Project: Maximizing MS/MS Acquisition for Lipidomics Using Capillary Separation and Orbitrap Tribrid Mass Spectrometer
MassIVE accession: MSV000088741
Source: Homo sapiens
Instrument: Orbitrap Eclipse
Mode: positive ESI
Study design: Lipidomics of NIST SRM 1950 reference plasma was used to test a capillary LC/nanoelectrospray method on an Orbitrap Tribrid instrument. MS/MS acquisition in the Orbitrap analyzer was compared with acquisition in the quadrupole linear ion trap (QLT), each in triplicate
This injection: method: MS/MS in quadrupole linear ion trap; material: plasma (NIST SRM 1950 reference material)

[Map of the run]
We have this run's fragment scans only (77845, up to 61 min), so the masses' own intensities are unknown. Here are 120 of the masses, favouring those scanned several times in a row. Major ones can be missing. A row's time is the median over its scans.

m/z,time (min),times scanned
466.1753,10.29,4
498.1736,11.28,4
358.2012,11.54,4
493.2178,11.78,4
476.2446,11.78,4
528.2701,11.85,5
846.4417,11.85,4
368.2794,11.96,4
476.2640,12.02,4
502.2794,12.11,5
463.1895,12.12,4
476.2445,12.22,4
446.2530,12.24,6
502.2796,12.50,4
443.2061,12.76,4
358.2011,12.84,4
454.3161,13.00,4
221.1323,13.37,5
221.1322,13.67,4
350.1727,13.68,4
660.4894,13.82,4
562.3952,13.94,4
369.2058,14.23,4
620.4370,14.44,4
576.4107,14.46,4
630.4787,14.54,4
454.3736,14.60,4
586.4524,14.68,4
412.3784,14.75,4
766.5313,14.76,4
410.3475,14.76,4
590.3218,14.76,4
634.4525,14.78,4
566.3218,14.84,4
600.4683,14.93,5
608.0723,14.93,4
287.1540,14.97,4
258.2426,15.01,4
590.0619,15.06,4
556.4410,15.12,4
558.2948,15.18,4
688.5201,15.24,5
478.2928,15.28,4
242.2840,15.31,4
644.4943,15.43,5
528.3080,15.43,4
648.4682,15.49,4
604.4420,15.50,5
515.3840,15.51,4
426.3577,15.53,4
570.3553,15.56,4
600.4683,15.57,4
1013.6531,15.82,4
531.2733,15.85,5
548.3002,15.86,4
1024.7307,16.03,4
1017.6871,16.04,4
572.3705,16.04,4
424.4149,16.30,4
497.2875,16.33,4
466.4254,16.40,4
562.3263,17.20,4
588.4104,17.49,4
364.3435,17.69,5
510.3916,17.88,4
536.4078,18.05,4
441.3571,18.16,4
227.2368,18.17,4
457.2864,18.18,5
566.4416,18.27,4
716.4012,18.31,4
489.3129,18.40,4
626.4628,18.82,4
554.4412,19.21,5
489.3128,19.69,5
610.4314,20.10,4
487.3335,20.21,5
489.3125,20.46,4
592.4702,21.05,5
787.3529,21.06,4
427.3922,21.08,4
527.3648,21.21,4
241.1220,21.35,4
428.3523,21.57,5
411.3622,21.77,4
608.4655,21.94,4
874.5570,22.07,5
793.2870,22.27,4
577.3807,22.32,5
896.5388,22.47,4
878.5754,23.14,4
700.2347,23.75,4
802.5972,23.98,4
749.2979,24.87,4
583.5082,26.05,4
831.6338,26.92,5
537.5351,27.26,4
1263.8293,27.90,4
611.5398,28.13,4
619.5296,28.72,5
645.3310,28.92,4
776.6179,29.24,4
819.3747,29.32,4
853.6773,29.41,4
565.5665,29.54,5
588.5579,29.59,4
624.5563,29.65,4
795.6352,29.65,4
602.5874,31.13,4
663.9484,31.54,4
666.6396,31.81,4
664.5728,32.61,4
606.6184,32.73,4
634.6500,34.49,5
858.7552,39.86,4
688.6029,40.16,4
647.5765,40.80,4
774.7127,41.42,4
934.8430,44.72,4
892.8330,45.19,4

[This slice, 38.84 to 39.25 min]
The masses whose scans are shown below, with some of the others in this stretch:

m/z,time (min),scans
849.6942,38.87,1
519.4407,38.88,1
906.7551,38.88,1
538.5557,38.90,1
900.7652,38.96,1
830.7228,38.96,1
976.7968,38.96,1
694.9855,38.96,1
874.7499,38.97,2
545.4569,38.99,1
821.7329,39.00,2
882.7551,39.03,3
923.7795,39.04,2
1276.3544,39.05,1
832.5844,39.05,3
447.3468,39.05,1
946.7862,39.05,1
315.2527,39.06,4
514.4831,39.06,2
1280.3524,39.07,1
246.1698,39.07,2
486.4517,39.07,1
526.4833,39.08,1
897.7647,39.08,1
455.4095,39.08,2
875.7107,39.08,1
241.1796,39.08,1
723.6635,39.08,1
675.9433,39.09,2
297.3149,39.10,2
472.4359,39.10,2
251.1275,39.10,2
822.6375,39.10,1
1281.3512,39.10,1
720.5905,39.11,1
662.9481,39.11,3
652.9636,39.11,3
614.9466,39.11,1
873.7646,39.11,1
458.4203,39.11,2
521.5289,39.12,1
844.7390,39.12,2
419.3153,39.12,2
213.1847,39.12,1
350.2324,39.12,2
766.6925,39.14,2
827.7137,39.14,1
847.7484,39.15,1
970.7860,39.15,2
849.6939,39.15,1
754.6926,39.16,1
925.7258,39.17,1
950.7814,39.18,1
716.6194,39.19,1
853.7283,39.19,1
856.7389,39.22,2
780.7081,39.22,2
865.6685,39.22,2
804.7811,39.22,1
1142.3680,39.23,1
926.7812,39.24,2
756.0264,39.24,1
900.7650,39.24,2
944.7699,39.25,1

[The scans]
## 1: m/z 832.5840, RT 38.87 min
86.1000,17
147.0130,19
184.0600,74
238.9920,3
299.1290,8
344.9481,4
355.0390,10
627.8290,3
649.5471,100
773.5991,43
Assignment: Ion formula probably C46H84NNaO8P+. This scan alone may not settle the call.

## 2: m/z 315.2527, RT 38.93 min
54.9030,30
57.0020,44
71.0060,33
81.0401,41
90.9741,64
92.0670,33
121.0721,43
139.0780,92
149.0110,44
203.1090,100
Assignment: Ion formula probably C18H35O4+. This scan alone may not settle the call. Some main peaks are unassigned, so the spectrum may be mixed.

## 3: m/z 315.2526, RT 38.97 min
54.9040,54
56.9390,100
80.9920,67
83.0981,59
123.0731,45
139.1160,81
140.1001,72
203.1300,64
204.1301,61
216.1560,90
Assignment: Ion formula C18H35O4+; adduct and structure open. This scan alone may not settle the call. Some main peaks are unassigned, so the spectrum may be mixed.

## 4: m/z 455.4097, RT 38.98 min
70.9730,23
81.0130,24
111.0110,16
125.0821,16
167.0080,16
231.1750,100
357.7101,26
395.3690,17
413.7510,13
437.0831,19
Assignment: No confident formula. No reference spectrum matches.

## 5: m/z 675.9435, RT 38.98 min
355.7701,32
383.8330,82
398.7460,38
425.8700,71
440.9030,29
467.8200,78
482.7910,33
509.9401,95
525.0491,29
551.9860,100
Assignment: Reads as inorganic or metal-containing ion.

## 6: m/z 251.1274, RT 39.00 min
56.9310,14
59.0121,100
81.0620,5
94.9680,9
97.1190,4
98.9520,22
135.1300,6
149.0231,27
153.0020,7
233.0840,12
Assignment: Ion formula probably C14H19O4+. Likely class: Benzene and substituted derivatives.
Peak formulas, by exact mass: m/z 149.0231 C8H5O3+; m/z 59.0121 C2H3O2+

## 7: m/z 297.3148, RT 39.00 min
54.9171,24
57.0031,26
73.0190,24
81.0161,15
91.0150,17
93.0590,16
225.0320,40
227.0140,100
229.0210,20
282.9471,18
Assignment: No confident formula. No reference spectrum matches.

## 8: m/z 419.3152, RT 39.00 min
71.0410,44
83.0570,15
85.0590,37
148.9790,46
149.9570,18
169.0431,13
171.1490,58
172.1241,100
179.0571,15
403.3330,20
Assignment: No confident formula. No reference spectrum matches.

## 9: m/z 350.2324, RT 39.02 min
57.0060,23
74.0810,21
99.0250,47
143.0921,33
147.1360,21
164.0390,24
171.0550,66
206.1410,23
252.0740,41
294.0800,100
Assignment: Ion formula probably C20H32NO4+. Some main peaks are unassigned, so the spectrum may be mixed.

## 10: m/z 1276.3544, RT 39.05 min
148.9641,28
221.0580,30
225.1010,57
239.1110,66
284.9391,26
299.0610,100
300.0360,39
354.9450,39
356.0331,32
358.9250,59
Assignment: Reads as siloxane background ion. This scan alone may not settle the call.

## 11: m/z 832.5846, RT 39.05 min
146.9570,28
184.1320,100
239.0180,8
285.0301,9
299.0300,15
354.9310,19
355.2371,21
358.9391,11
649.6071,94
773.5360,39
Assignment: Likely the lipid PC 40:7 (C48H82NO8P, [M+H]+).

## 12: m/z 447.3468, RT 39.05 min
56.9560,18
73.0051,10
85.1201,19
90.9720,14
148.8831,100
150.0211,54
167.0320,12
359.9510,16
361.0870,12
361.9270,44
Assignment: Ion formula probably C28H47O4+. Some main peaks are unassigned, so the spectrum may be mixed.

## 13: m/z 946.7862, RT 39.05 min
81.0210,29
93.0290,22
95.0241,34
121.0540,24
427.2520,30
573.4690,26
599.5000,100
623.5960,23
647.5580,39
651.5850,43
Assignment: Ion formula C61H104NO6+; adduct and structure open.

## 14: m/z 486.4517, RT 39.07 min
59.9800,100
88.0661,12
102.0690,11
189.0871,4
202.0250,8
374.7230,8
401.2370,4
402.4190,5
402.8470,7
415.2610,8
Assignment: Ion formula probably C29H60NO4+. Some main peaks are unassigned, so the spectrum may be mixed.

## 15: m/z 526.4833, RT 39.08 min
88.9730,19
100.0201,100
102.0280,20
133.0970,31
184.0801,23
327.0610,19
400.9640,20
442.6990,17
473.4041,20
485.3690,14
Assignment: No confident formula. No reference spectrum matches.

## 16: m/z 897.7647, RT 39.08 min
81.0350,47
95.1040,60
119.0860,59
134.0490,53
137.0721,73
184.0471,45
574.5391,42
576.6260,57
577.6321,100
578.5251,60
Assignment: Ion formula probably C56H101N2O6+. Another ion of the same compound would help confirm this.

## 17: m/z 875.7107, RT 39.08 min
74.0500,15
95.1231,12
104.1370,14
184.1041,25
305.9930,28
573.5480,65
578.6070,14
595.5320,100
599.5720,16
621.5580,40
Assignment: Ion formula probably C55H96NaO6+. This scan alone may not settle the call.

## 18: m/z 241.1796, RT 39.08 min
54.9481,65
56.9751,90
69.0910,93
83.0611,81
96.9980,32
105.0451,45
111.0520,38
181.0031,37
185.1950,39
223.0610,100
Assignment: No confident formula. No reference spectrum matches.

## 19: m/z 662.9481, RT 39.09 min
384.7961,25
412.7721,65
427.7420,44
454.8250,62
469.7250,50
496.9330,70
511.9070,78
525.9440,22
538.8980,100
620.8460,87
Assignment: Reads as inorganic or metal-containing ion.

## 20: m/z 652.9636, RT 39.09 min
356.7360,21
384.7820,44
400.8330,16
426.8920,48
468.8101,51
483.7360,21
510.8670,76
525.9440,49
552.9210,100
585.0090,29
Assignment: Reads as inorganic or metal-containing ion.

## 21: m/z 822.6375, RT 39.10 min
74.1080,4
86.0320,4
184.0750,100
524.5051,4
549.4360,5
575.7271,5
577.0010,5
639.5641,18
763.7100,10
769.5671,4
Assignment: Likely formula C48H88NO7P ([M+H]+, ion C48H89NO7P+).
Peak formulas, by exact mass: m/z 184.0750 C12H10NO+

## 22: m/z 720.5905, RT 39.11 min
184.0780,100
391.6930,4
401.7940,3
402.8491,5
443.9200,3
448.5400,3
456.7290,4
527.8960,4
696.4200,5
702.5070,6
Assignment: Ion formula probably C40H83NO7P+. Some main peaks are unassigned, so the spectrum may be mixed.

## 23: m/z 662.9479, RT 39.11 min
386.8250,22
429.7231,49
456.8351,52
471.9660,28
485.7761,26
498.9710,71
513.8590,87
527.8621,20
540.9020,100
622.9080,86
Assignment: Reads as inorganic or metal-containing ion.

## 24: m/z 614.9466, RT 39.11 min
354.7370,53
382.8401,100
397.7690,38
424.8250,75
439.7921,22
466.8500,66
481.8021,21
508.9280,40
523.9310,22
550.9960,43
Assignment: Reads as inorganic or metal-containing ion.

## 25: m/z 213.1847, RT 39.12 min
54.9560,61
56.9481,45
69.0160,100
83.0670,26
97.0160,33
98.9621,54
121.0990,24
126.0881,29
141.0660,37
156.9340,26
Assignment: Ion formula probably C13H25O2+. This spectrum alone may not be enough to confirm it. Some main peaks are unassigned, so the spectrum may be mixed.

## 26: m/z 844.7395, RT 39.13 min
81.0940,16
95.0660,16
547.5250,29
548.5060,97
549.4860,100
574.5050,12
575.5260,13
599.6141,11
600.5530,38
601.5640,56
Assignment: Ion formula C53H98NO6+; adduct and structure open.
Peak formulas, by exact mass: m/z 600.5530 C36H74NO5+; m/z 575.5260 C37H69NO3+•; m/z 549.4860 C35H65O4+

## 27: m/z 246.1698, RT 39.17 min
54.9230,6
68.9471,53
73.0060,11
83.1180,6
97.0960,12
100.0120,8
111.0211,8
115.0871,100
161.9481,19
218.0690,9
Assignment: Ion formula probably C12H24NO4+. Some main peaks are unassigned, so the spectrum may be mixed.

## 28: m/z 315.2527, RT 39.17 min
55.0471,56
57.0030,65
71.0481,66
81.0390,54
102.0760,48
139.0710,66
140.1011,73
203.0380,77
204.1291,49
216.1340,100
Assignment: Ion formula probably C18H35O4+. Some main peaks are unassigned, so the spectrum may be mixed.

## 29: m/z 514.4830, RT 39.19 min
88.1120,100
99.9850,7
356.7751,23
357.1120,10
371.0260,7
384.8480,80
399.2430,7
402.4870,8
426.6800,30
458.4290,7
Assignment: Ion formula probably C31H64NO4+. Some main peaks are unassigned, so the spectrum may be mixed.

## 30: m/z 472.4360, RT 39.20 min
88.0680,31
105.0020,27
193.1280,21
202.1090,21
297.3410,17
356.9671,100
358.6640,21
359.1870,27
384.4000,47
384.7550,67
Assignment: Ion formula probably C28H58NO4+. This scan alone may not settle the call. Some main peaks are unassigned, so the spectrum may be mixed.

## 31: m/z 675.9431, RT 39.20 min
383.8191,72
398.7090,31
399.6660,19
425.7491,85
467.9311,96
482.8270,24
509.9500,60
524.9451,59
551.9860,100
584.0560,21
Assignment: Reads as inorganic or metal-containing ion.

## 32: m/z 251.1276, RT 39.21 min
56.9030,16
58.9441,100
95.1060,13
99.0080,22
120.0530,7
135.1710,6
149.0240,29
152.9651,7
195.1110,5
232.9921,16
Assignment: Ion formula probably C14H19O4+. This scan alone may not settle the call. Some main peaks are unassigned, so the spectrum may be mixed.

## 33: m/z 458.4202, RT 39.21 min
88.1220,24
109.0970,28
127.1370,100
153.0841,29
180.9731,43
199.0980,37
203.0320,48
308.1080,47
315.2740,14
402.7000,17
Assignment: Ion formula probably C27H56NO4+.

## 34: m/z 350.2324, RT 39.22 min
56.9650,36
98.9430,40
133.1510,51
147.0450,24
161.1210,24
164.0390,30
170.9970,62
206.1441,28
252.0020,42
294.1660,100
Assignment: Ion formula probably C20H32NO4+. This scan alone may not settle the call. Some main peaks are unassigned, so the spectrum may be mixed.

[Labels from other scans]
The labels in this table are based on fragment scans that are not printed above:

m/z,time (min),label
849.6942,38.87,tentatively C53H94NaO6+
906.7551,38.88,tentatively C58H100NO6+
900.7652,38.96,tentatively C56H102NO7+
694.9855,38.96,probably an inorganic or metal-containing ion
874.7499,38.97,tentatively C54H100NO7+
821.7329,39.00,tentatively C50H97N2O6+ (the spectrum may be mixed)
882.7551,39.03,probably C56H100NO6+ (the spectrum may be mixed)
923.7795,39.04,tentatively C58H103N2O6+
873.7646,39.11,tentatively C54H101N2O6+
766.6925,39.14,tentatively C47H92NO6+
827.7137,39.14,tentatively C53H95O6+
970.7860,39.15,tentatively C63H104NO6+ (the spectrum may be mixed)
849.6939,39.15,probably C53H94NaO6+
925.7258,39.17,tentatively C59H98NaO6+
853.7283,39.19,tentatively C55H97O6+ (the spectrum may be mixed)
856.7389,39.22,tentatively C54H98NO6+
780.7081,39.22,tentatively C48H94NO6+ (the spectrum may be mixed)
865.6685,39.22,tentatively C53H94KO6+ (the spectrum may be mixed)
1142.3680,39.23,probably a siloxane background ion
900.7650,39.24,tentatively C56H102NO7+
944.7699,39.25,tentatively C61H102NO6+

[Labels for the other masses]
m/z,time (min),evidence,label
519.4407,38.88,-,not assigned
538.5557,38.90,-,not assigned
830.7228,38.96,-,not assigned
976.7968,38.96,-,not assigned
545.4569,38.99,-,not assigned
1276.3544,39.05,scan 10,probably a siloxane background ion
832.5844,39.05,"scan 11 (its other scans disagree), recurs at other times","likely PC 40:7, C48H82NO8P [M+H]+ (perhaps background, or a peak's tail)"
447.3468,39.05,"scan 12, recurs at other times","tentatively C28H47O4+ (the spectrum may be mixed) (perhaps background, or a peak's tail)"
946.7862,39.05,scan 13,probably C61H104NO6+
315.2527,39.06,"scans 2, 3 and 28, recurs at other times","tentatively C18H35O4+ (the spectrum may be mixed) (perhaps background, or a peak's tail)"
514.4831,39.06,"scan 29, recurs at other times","tentatively C31H64NO4+ (the spectrum may be mixed) (perhaps background, or a peak's tail)"
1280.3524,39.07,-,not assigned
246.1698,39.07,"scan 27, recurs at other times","tentatively C12H24NO4+ (the spectrum may be mixed) (perhaps background, or a peak's tail)"
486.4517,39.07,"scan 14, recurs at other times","tentatively C29H60NO4+ (the spectrum may be mixed) (perhaps background, or a peak's tail)"
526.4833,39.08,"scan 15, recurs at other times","not assigned (perhaps background, or a peak's tail)"
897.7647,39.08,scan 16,tentatively C56H101N2O6+
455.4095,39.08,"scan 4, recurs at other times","not assigned (perhaps background, or a peak's tail)"
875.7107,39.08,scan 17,tentatively C55H96NaO6+
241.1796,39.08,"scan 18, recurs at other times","not assigned (perhaps background, or a peak's tail)"
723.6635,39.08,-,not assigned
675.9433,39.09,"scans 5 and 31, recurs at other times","probably an inorganic or metal-containing ion (perhaps background, or a peak's tail)"
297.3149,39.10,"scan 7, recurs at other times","not assigned (perhaps background, or a peak's tail)"
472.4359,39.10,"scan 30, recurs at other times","tentatively C28H58NO4+ (the spectrum may be mixed) (perhaps background, or a peak's tail)"
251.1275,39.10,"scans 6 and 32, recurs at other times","tentatively C14H19O4+ (perhaps background, or a peak's tail)"
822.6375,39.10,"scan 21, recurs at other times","probably C48H88NO7P [M+H]+ (perhaps background, or a peak's tail)"
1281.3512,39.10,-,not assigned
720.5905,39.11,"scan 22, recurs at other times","tentatively C40H83NO7P+ (the spectrum may be mixed) (perhaps background, or a peak's tail)"
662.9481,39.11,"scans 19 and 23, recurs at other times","probably an inorganic or metal-containing ion (perhaps background, or a peak's tail)"
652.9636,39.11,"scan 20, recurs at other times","probably an inorganic or metal-containing ion (perhaps background, or a peak's tail)"
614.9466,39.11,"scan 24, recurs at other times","probably an inorganic or metal-containing ion (perhaps background, or a peak's tail)"
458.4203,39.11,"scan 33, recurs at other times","tentatively C27H56NO4+ (perhaps background, or a peak's tail)"
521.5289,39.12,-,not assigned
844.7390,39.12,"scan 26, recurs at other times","C53H98NO6+ (perhaps background, or a peak's tail)"
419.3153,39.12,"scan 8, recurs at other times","not assigned (perhaps background, or a peak's tail)"
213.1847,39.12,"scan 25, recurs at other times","tentatively C13H25O2+ (the spectrum may be mixed) (perhaps background, or a peak's tail)"
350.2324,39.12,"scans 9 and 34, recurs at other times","tentatively C20H32NO4+ (the spectrum may be mixed) (perhaps background, or a peak's tail)"
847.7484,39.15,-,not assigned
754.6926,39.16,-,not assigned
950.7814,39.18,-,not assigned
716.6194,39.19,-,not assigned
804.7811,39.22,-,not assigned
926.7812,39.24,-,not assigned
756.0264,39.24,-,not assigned